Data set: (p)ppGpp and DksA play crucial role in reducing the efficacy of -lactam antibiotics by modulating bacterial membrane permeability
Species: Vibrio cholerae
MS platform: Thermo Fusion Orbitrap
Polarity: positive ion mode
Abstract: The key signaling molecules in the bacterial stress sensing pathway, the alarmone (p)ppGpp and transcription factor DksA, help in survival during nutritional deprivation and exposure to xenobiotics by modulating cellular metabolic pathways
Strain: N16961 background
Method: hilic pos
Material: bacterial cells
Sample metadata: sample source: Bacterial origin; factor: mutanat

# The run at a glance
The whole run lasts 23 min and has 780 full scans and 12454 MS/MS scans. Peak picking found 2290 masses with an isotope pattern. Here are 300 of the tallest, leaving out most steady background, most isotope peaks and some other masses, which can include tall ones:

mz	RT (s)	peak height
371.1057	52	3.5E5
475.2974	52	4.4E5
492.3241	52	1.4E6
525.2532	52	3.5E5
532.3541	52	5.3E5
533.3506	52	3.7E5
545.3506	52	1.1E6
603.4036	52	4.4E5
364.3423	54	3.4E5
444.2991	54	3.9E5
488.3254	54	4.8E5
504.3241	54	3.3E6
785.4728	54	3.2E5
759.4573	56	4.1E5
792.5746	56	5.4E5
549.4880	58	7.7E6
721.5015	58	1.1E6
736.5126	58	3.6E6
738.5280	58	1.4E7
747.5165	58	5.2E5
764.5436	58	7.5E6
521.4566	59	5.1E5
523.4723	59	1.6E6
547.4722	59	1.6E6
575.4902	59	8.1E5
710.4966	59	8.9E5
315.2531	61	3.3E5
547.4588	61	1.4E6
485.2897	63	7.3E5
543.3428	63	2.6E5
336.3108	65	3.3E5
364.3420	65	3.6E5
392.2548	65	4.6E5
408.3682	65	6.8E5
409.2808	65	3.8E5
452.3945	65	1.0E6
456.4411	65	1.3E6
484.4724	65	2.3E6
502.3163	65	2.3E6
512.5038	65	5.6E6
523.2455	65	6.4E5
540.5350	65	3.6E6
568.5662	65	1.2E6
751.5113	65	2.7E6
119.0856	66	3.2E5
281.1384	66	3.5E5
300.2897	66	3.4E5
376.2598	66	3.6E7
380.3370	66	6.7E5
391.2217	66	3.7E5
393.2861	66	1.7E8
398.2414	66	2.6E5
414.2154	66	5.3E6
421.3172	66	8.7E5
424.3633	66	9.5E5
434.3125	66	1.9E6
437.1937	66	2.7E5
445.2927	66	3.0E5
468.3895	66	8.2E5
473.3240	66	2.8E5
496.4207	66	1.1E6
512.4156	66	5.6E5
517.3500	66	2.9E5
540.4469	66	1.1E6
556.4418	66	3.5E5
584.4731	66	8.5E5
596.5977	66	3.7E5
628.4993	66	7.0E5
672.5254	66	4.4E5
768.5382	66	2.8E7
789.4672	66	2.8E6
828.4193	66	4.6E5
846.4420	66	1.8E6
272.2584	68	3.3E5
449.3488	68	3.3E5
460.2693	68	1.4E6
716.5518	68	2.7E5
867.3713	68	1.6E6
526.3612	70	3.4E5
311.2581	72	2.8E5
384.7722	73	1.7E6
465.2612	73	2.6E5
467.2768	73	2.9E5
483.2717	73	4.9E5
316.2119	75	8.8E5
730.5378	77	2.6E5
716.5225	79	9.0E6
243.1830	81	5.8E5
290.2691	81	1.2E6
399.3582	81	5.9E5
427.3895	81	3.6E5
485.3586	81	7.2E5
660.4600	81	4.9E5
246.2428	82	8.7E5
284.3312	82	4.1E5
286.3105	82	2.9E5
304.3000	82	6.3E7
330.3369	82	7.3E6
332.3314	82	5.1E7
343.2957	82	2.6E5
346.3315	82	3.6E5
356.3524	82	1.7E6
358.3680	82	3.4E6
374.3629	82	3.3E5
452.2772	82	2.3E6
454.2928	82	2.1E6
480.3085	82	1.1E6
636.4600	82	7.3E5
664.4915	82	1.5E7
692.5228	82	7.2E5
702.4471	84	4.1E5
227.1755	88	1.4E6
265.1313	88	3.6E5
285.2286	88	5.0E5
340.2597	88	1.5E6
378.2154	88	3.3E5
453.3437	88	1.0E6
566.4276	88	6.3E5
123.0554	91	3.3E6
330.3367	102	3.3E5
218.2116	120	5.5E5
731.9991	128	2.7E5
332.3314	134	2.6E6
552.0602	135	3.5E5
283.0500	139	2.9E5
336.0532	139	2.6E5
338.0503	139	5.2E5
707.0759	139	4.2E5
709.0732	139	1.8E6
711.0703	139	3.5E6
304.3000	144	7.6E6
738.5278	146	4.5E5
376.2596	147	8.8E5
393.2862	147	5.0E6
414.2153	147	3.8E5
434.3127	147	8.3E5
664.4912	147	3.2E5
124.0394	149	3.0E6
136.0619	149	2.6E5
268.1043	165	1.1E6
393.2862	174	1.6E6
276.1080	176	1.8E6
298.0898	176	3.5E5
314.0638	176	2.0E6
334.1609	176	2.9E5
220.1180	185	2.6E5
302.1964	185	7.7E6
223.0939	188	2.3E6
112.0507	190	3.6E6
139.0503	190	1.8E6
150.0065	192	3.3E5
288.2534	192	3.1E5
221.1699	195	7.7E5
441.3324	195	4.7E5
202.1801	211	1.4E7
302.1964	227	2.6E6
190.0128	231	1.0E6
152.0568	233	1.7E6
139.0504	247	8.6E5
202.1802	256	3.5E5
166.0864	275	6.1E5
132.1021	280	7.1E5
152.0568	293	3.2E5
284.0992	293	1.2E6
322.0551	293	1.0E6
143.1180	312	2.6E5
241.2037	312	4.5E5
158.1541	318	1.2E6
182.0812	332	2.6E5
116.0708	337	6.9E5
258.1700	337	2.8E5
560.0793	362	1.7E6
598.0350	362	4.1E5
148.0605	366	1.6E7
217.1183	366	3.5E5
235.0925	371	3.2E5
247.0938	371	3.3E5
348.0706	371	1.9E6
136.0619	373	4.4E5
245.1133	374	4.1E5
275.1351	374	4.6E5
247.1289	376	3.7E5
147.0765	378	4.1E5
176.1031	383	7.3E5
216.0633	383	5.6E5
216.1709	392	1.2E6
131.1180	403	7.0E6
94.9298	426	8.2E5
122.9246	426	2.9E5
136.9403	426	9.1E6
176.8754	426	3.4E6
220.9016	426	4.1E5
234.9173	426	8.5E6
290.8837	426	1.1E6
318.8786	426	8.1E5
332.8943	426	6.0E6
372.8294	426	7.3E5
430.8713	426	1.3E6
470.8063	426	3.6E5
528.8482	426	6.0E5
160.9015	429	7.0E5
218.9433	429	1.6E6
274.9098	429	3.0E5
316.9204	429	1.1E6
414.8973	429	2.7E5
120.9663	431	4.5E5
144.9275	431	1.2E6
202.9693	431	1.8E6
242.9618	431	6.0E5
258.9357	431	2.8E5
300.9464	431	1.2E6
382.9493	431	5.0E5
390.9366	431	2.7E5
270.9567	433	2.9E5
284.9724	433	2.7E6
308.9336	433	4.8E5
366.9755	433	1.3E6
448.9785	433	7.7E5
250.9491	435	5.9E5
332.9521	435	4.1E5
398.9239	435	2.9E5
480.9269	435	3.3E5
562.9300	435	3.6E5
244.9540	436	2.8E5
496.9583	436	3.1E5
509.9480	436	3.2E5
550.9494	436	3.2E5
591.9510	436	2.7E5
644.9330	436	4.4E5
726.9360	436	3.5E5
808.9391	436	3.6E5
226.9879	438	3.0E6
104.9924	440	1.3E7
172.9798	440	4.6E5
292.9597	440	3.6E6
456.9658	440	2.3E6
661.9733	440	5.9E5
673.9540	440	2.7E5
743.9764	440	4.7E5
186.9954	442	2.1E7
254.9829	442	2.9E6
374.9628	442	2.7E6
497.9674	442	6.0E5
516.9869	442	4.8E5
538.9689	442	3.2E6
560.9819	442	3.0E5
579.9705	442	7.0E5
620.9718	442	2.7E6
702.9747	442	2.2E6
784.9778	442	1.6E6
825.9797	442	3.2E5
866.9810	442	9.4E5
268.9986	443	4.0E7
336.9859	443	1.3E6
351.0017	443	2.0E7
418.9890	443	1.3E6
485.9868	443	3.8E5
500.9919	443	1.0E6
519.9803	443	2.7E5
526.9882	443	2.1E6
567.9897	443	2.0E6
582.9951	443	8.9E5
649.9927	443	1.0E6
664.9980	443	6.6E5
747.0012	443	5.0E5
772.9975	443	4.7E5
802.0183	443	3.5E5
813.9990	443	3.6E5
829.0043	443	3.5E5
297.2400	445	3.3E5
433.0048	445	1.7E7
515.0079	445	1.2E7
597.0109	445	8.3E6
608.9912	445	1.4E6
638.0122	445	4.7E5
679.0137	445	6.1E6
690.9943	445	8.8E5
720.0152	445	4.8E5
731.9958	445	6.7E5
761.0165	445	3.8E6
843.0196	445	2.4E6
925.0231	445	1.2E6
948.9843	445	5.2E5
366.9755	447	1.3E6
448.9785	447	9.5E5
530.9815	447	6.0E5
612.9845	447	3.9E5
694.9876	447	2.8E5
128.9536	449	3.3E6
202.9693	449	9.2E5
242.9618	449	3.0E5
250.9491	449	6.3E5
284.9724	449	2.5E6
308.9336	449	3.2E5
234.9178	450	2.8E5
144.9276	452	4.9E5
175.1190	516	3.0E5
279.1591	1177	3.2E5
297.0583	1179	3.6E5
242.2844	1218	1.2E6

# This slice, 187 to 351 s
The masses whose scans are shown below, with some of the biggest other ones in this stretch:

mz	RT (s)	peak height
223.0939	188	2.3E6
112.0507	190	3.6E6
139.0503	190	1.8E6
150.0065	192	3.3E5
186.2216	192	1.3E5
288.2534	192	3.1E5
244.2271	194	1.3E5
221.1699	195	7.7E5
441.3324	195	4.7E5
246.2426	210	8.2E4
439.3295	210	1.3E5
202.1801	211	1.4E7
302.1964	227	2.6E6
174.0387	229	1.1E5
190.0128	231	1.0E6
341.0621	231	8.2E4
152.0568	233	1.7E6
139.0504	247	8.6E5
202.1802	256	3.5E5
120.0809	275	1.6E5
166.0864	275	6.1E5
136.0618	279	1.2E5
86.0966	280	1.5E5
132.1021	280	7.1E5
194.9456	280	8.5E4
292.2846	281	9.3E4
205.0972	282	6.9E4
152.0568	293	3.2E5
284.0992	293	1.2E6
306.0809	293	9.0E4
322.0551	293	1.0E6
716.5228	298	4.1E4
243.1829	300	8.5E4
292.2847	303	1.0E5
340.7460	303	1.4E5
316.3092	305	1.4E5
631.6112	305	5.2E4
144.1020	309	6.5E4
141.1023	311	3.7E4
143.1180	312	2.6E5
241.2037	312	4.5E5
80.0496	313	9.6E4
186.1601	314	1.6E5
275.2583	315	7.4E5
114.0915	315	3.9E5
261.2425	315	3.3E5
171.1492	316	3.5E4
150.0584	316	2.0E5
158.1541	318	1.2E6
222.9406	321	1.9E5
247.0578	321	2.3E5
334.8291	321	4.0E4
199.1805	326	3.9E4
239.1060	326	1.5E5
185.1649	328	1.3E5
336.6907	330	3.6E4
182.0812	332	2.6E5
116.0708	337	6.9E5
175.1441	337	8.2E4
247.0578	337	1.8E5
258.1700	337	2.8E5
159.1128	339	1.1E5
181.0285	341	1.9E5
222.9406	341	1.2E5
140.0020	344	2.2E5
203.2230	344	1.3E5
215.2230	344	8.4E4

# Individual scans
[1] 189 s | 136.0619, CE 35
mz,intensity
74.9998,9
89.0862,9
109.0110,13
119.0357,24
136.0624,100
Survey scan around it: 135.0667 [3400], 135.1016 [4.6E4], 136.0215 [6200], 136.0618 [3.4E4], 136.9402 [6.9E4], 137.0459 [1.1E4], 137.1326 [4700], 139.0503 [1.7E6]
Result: Composition C5H6N5+; not identified further.

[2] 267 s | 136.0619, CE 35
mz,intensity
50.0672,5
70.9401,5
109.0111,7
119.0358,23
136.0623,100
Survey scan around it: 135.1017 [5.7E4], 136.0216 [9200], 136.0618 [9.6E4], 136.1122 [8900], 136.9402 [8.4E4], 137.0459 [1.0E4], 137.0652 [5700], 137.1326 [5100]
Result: Composition C5H6N5+; not identified further.
Fragment ions:
- 136.0623: precursor
- 119.0358: C5H3N4+ (loss of NH3)

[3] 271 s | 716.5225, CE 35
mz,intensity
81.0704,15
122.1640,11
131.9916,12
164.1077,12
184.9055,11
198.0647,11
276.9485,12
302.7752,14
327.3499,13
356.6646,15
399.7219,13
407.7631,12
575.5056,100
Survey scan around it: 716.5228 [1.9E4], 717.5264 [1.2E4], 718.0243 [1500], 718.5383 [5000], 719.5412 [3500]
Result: [M+H]+ of PE 34:2, C39H74NO8P (rule-based lipid annotation).
Fragment ions:
- 575.5056: C37H67O4+
- 164.1077: C10H14NO+
- 81.0704: C6H9+

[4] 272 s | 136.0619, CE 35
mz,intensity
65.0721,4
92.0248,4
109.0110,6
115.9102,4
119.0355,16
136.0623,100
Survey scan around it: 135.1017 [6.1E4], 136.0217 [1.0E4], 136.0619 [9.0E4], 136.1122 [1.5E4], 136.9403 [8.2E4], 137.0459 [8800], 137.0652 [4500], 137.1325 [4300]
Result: Composition C5H6N5+; not identified further.
Fragment ions:
- 136.0623: precursor
- 119.0355: C5H3N4+ (loss of NH3)
- 92.0248: C4H2N3+ (loss of CH4N2)

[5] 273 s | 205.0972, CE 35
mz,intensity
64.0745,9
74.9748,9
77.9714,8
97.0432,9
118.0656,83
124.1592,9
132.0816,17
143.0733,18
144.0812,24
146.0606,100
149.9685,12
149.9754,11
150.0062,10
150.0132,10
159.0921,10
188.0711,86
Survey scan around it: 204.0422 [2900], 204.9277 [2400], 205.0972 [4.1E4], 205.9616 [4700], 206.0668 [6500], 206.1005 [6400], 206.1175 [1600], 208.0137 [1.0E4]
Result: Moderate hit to Tryptophan, NC(Cc1c[nH]c2ccccc12)C(=O)O; C11H12N2O2 as [M+H]+. The formula is firmer than the structure.
Fragment ions:
- 188.0711: C11H10NO2+ (loss of NH3)
- 159.0921: C10H11N2+ (loss of CH2O2)
- 146.0606: C9H8NO+ (loss of C2H5NO)
- 144.0812: C10H10N+ (loss of CH3NO2)
- 143.0733: C10H9N+•
- 132.0816: C9H10N+ (loss of C2H3NO2)
- 118.0656: C8H8N+ (loss of C3H5NO2)

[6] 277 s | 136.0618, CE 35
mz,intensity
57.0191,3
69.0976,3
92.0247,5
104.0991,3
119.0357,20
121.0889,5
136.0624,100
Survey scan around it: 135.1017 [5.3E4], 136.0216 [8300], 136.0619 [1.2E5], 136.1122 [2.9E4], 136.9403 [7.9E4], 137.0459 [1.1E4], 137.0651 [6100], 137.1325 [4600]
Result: Composition C5H6N5+; not identified further.
Fragment ions:
- 136.0624: precursor
- 119.0357: C5H3N4+ (loss of NH3)
- 92.0247: C4H2N3+ (loss of CH4N2)

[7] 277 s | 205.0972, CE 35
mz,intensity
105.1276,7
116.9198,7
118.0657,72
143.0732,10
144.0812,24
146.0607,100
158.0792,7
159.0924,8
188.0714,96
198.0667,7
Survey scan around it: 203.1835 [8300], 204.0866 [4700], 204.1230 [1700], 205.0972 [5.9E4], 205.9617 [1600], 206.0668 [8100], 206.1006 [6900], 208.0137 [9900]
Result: [M+H]+, C11H12N2O2, NC(Cc1c[nH]c2ccccc12)C(=O)O, Tryptophan [level 2] Could also be O=C(O)CNCc1c[nH]c2ccccc12.
Fragment ions:
- 188.0714: C11H10NO2+ (loss of NH3)
- 159.0924: C10H11N2+ (loss of CH2O2)
- 146.0607: C9H8NO+ (loss of C2H5NO)
- 144.0812: C10H10N+ (loss of CH3NO2)
- 143.0732: C10H9N+•
- 118.0657: C8H8N+ (loss of C3H5NO2)

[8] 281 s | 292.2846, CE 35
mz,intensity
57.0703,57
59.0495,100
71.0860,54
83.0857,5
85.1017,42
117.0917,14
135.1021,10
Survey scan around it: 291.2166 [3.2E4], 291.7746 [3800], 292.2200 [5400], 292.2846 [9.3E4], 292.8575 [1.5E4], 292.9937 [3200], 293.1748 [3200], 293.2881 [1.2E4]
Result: Ion C16H38NO3+, likely [M+NH4]+ of C16H34O3; structure open.
Fragment ions:
- 135.1021: C6H15O3+
- 117.0917: C6H13O2+
- 85.1017: C6H13+
- 83.0857: C6H11+
- 71.0860: C5H11+
- 59.0495: C3H7O+
- 57.0703: C4H9+

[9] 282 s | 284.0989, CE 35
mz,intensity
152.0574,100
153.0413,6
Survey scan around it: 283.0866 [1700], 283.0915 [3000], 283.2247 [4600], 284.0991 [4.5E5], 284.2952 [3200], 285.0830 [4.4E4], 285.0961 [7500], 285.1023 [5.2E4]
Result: Ion C10H14N5O5+, likely [M+H]+ of C10H13N5O5; structure open.
Fragment ions:
- 153.0413: C5H5N4O2+
- 152.0574: C5H6N5O+
Possible structures for C10H13N5O5 [M+H]+ (probability):
- Guanosine, Nc1nc2c(ncn2C2OC(CO)C(O)C2O)c(=O)[nH]1 (0.43)
- not listed (0.57)

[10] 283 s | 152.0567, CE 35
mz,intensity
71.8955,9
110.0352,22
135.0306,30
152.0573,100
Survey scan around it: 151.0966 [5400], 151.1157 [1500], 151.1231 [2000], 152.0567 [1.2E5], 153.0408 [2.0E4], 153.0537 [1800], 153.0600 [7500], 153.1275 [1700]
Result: Elutes with scan 9, which has this ion among its fragments, so it may be a piece broken off in the ion source. From this scan alone: Composition C5H6N5O+; not identified further.
Fragment ions:
- 152.0573: precursor
- 135.0306: C5H3N4O+ (loss of NH3)
- 110.0352: C4H4N3O+ (loss of CH2N2)

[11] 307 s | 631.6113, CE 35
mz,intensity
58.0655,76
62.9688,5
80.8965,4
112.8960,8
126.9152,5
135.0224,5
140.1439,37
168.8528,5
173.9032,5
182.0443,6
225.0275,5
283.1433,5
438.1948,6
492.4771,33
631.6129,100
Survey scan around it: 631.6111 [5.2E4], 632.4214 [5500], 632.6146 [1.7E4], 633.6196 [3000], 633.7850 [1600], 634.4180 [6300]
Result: Formula: undetermined. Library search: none.

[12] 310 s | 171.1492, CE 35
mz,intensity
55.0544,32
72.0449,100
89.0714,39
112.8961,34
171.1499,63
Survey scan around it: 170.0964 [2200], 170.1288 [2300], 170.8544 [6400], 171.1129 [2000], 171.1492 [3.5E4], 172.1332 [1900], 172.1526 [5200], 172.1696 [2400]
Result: Ion C9H19N2O+, likely [M+H]+ of C9H18N2O; structure open.
Fragment ions:
- 171.1499: precursor
- 89.0714: C3H9N2O+ (loss of C6H10)
- 72.0449: C3H6NO+ (loss of C6H13N)
- 55.0544: C4H7+
Possible structures for C9H18N2O [M+H]+ (probability):
- 3-Cyclohexyl-1,1-dimethylurea, CN(C)C(=O)NC1CCCCC1 (0.20)
- not listed (0.80)

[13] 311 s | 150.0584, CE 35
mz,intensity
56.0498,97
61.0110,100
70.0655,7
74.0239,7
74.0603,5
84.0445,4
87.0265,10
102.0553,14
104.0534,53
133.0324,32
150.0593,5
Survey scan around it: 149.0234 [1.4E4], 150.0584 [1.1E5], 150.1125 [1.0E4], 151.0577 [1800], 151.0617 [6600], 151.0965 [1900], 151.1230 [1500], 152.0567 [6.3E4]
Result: Putatively Methionine (C5H11NO2S, [M+H]+): CSCCC(N)C(=O)O.
Fragment ions:
- 150.0593: precursor
- 133.0324: C5H9O2S+ (loss of NH3)
- 104.0534: C4H10NS+ (loss of CH2O2)
- 102.0553: C4H8NO2+ (loss of CH4S)
- 87.0265: C4H7S+ (loss of CH5NO2)
- 84.0445: C4H6NO+
- 74.0603: C3H8NO+ (loss of C2H4OS)
- 74.0239: C2H4NO2+ (loss of C3H8S)
- 61.0110: C2H5S+ (loss of C3H7NO2)
- 56.0498: C3H6N+ (loss of C2H6O2S)

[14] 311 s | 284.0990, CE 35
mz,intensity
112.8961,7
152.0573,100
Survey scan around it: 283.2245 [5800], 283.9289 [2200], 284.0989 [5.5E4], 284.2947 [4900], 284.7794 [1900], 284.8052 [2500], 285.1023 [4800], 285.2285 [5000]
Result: Ion C10H14N5O5+, likely [M+H]+ of C10H13N5O5; structure open.
Fragment ions:
- 152.0573: C5H6N5O+
Possible structures for C10H13N5O5 [M+H]+ (probability):
- Guanosine, Nc1nc2c(ncn2C2OC(CO)C(O)C2O)c(=O)[nH]1 (0.42)
- not listed (0.58)

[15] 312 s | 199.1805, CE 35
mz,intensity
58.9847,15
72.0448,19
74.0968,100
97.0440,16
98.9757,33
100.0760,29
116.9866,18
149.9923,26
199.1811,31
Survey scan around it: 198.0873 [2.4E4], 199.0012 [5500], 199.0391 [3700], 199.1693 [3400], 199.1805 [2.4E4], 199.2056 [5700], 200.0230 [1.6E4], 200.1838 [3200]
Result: Ion C11H23N2O+, likely [M+H]+ of C11H22N2O; structure open.
Fragment ions:
- 199.1811: precursor
- 100.0760: C5H10NO+ (loss of C6H13N)
- 74.0968: C4H12N+
- 72.0448: C3H6NO+
Possible structures for C11H22N2O [M+H]+ (probability):
- 3-cyclohexyl-1,1-diethylurea, CCN(CC)C(=O)NC1CCCCC1 (0.13)
- not listed (0.87)

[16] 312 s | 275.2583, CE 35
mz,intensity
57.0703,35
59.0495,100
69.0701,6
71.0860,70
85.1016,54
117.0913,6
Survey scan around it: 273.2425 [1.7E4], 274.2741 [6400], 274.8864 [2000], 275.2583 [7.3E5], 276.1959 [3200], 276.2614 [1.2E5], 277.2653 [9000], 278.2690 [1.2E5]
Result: Ion C16H35O3+, likely [M+H]+ of C16H34O3; structure open.
Fragment ions:
- 117.0913: C6H13O2+
- 85.1016: C6H13+
- 71.0860: C5H11+
- 69.0701: C5H9+
- 59.0495: C3H7O+
- 57.0703: C4H9+
Possible structures for C16H34O3 [M+H]+ (probability):
- 1-(1-decoxypropan-2-yloxy)propan-2-ol, CCCCCCCCCCOCC(C)OCC(C)O (0.11)
- CC(C)CCCC(C)CCOCC(C)OCC(C)O (in silico) (0.08)
- not listed (0.81)

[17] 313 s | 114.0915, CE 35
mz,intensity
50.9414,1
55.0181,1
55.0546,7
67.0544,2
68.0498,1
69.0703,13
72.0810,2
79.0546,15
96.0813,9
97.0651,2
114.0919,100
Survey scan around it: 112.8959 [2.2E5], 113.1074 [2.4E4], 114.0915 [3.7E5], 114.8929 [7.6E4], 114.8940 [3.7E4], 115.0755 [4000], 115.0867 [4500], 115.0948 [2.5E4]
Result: Composition C6H12NO+; not identified further.
Fragment ions:
- 114.0919: precursor
- 97.0651: C6H9O+ (loss of NH3)
- 96.0813: C6H10N+ (loss of H2O)
- 79.0546: C6H7+ (loss of H2O + NH3)
- 72.0810: C4H10N+ (loss of C2H2O)
- 69.0703: C5H9+ (loss of CH3NO)
- 68.0498: C4H6N+ (loss of C2H6O)
- 67.0544: C5H7+ (loss of CH5NO)
- 55.0546: C4H7+ (loss of C2H5NO)
- 55.0181: C3H3O+ (loss of C3H9N)

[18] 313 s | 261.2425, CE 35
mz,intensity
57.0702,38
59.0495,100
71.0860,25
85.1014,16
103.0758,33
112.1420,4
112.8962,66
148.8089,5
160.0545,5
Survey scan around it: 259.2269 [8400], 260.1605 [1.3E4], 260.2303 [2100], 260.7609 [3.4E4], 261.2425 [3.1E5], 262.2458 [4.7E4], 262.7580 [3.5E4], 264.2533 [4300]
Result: Ion C15H33O3+, likely [M+H]+ of C15H32O3; structure open. Likely class: Organooxygen compounds.
Fragment ions:
- 103.0758: C5H11O2+
- 85.1014: C6H13+
- 71.0860: C5H11+
- 59.0495: C3H7O+
- 57.0702: C4H9+
Possible structures for C15H32O3 [M+H]+ (probability):
- 1-[2-(2-methoxyethoxy)ethoxy]decane, CCCCCCCCCCOCCOCCOC (0.45)
- not listed (0.55)

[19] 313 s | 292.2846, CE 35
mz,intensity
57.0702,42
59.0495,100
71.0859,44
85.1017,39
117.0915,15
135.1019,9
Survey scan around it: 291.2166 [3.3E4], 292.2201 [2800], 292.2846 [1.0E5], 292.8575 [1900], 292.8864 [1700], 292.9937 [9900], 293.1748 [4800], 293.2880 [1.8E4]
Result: Ion C16H38NO3+, likely [M+NH4]+ of C16H34O3; structure open.
Fragment ions:
- 135.1019: C6H15O3+
- 117.0915: C6H13O2+
- 85.1017: C6H13+
- 71.0859: C5H11+
- 59.0495: C3H7O+
- 57.0702: C4H9+

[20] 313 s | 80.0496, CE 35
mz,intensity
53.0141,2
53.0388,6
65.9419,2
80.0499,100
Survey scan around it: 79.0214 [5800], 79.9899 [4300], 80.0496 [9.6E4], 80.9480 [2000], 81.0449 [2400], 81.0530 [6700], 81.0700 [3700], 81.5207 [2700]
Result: Composition C5H6N+; not identified further.
Fragment ions:
- 80.0499: precursor
- 53.0388: C4H5+ (loss of HCN)

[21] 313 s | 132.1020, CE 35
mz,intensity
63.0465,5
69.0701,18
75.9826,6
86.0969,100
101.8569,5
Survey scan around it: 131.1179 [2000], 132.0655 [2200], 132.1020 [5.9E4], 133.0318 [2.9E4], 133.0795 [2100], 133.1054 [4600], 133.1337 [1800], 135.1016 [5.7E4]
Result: Composition C6H14NO2+; not identified further. Likely class: Carboxylic acids and derivatives.
Fragment ions:
- 86.0969: C5H12N+ (loss of CH2O2)
- 69.0701: C5H9+ (loss of CH5NO2)
Possible structures for C6H13NO2 [M+H]+ (probability):
- Leucine, CC(C)CC(N)C(=O)O (0.14)
- Isoleucine, CCC(C)C(N)C(=O)O (0.09)
- Norleucine, CCCCC(N)C(=O)O (0.04)
- not listed (0.73)

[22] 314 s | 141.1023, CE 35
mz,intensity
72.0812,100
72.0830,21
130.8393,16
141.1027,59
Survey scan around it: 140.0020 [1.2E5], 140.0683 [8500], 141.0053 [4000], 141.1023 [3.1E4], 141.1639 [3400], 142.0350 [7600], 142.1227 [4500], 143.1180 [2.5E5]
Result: Ion C7H13N2O+, likely [M+H]+ of C7H12N2O; structure open.
Fragment ions:
- 141.1027: precursor
- 72.0812: C4H10N+ (loss of C3H3NO)

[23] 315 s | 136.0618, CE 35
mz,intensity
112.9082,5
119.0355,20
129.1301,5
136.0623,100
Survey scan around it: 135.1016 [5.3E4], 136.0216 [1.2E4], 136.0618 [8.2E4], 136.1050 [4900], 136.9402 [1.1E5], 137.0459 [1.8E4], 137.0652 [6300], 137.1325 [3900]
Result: Composition C5H6N5+; not identified further.
Fragment ions:
- 136.0623: precursor
- 119.0355: C5H3N4+ (loss of NH3)

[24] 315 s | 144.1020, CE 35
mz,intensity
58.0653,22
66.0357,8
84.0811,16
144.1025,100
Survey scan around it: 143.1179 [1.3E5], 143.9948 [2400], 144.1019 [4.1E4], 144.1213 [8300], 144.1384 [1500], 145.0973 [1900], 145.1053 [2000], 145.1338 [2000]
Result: Composition C7H14NO2+; not identified further.
Fragment ions:
- 144.1025: precursor
- 84.0811: C5H10N+ (loss of C2H4O2)
- 58.0653: C3H8N+ (loss of C4H6O2)

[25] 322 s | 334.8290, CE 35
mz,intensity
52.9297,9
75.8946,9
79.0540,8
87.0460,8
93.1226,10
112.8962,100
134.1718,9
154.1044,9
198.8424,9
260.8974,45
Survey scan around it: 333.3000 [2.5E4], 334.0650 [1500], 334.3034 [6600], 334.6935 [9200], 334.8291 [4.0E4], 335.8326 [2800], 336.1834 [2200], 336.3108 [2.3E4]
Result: Likely inorganic or metal-containing ion.

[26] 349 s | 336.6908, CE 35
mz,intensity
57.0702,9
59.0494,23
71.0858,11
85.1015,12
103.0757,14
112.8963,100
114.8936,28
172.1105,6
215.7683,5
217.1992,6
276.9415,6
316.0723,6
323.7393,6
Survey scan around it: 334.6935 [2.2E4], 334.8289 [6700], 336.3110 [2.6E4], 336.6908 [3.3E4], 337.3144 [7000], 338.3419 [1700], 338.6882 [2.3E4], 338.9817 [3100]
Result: Likely inorganic or metal-containing ion.

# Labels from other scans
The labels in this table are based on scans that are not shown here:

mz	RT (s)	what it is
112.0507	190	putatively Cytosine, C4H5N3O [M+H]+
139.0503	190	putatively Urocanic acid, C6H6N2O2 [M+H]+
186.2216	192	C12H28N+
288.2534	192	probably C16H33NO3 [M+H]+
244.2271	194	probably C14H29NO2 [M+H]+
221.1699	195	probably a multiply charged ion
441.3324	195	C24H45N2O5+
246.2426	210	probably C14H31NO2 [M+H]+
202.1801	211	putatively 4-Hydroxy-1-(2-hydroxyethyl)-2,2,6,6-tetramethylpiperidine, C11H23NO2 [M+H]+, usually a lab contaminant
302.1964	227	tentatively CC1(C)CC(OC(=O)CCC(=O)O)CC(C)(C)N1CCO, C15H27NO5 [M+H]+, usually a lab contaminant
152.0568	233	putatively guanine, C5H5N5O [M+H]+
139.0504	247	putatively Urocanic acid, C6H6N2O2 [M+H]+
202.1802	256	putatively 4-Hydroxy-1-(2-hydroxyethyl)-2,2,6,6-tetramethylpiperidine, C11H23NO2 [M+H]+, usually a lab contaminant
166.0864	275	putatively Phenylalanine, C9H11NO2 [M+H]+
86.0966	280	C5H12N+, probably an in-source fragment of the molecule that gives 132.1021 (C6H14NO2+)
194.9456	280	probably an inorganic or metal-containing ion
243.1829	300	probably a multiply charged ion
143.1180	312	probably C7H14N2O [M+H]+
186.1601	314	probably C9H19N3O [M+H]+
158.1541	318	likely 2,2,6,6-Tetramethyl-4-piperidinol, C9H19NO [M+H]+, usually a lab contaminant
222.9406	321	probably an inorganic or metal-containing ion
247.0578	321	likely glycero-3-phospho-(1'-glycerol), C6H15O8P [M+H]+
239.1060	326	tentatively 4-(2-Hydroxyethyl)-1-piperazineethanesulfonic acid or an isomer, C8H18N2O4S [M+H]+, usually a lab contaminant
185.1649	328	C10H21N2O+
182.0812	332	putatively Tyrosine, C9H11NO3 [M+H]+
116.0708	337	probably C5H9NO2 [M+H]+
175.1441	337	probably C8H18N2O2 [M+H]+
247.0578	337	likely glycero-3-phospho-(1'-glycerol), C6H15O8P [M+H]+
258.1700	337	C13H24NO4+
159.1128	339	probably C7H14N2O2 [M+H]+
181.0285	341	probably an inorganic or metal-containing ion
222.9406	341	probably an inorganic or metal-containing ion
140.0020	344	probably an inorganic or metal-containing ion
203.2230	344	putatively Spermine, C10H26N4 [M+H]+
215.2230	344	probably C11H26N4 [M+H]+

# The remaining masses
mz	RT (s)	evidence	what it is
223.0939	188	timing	probably [2M+H]+ of the molecule that gives 112.0507 (putatively Cytosine)
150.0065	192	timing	probably [M+K]+ of the molecule that gives 112.0507 (putatively Cytosine)
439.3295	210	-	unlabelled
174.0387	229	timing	probably [M+Na]+ of the molecule that gives 152.0568 (putatively guanine)
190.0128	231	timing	probably [M+K]+ of the molecule that gives 152.0568 (putatively guanine)
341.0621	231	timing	probably [2M+K]+ of the molecule that gives 152.0568 (putatively guanine)
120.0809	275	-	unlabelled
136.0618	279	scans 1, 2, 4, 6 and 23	probably C5H6N5+
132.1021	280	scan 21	C6H14NO2+
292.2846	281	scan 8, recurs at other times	probably C16H34O3 [M+NH4]+ (perhaps background, or a peak's tail)
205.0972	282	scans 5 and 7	putatively Tryptophan or an isomer, C11H12N2O2 [M+H]+
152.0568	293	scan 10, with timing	C5H6N5O+, probably an in-source fragment of the molecule that gives 284.0992 (C10H13N5O5)
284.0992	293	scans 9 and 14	probably C10H13N5O5 [M+H]+
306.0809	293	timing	probably [M+Na]+ of the molecule that gives 284.0992 (C10H13N5O5)
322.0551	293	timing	probably [M+K]+ of the molecule that gives 284.0992 (C10H13N5O5)
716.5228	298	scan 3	PE 34:2, C39H74NO8P [M+H]+
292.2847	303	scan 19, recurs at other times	probably C16H34O3 [M+NH4]+ (perhaps background, or a peak's tail)
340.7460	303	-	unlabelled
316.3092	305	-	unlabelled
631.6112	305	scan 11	unlabelled
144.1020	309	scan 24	C7H14NO2+
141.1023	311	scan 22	probably C7H12N2O [M+H]+
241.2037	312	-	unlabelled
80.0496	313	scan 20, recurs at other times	C5H6N+ (perhaps background, or a peak's tail)
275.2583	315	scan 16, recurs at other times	probably C16H34O3 [M+H]+ (perhaps background, or a peak's tail)
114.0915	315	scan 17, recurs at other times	C6H12NO+ (perhaps background, or a peak's tail)
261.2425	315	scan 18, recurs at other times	probably C15H32O3 [M+H]+ (perhaps background, or a peak's tail)
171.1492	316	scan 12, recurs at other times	probably C9H18N2O [M+H]+ (perhaps background, or a peak's tail)
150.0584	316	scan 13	putatively Methionine, C5H11NO2S [M+H]+
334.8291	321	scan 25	probably an inorganic or metal-containing ion
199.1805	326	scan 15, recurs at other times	probably C11H22N2O [M+H]+ (perhaps background, or a peak's tail)
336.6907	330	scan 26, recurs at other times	probably an inorganic or metal-containing ion (perhaps background, or a peak's tail)

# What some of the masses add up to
- At 190 s, 3 masses probably come from one molecule, putatively Cytosine (C4H5N3O): 112.0507 [M+H]+, 150.0065 [M+K]+ and 223.0939 [2M+H]+.
- At 233 s, 4 masses probably come from one molecule, putatively guanine (C5H5N5O): 152.0568 [M+H]+, 174.0387 [M+Na]+, 190.0128 [M+K]+ and 341.0621 [2M+K]+.
- At 293 s, 4 masses probably come from one molecule, C10H13N5O5: 284.0992 [M+H]+, 306.0809 [M+Na]+, 322.0551 [M+K]+ and 152.0568 fragment.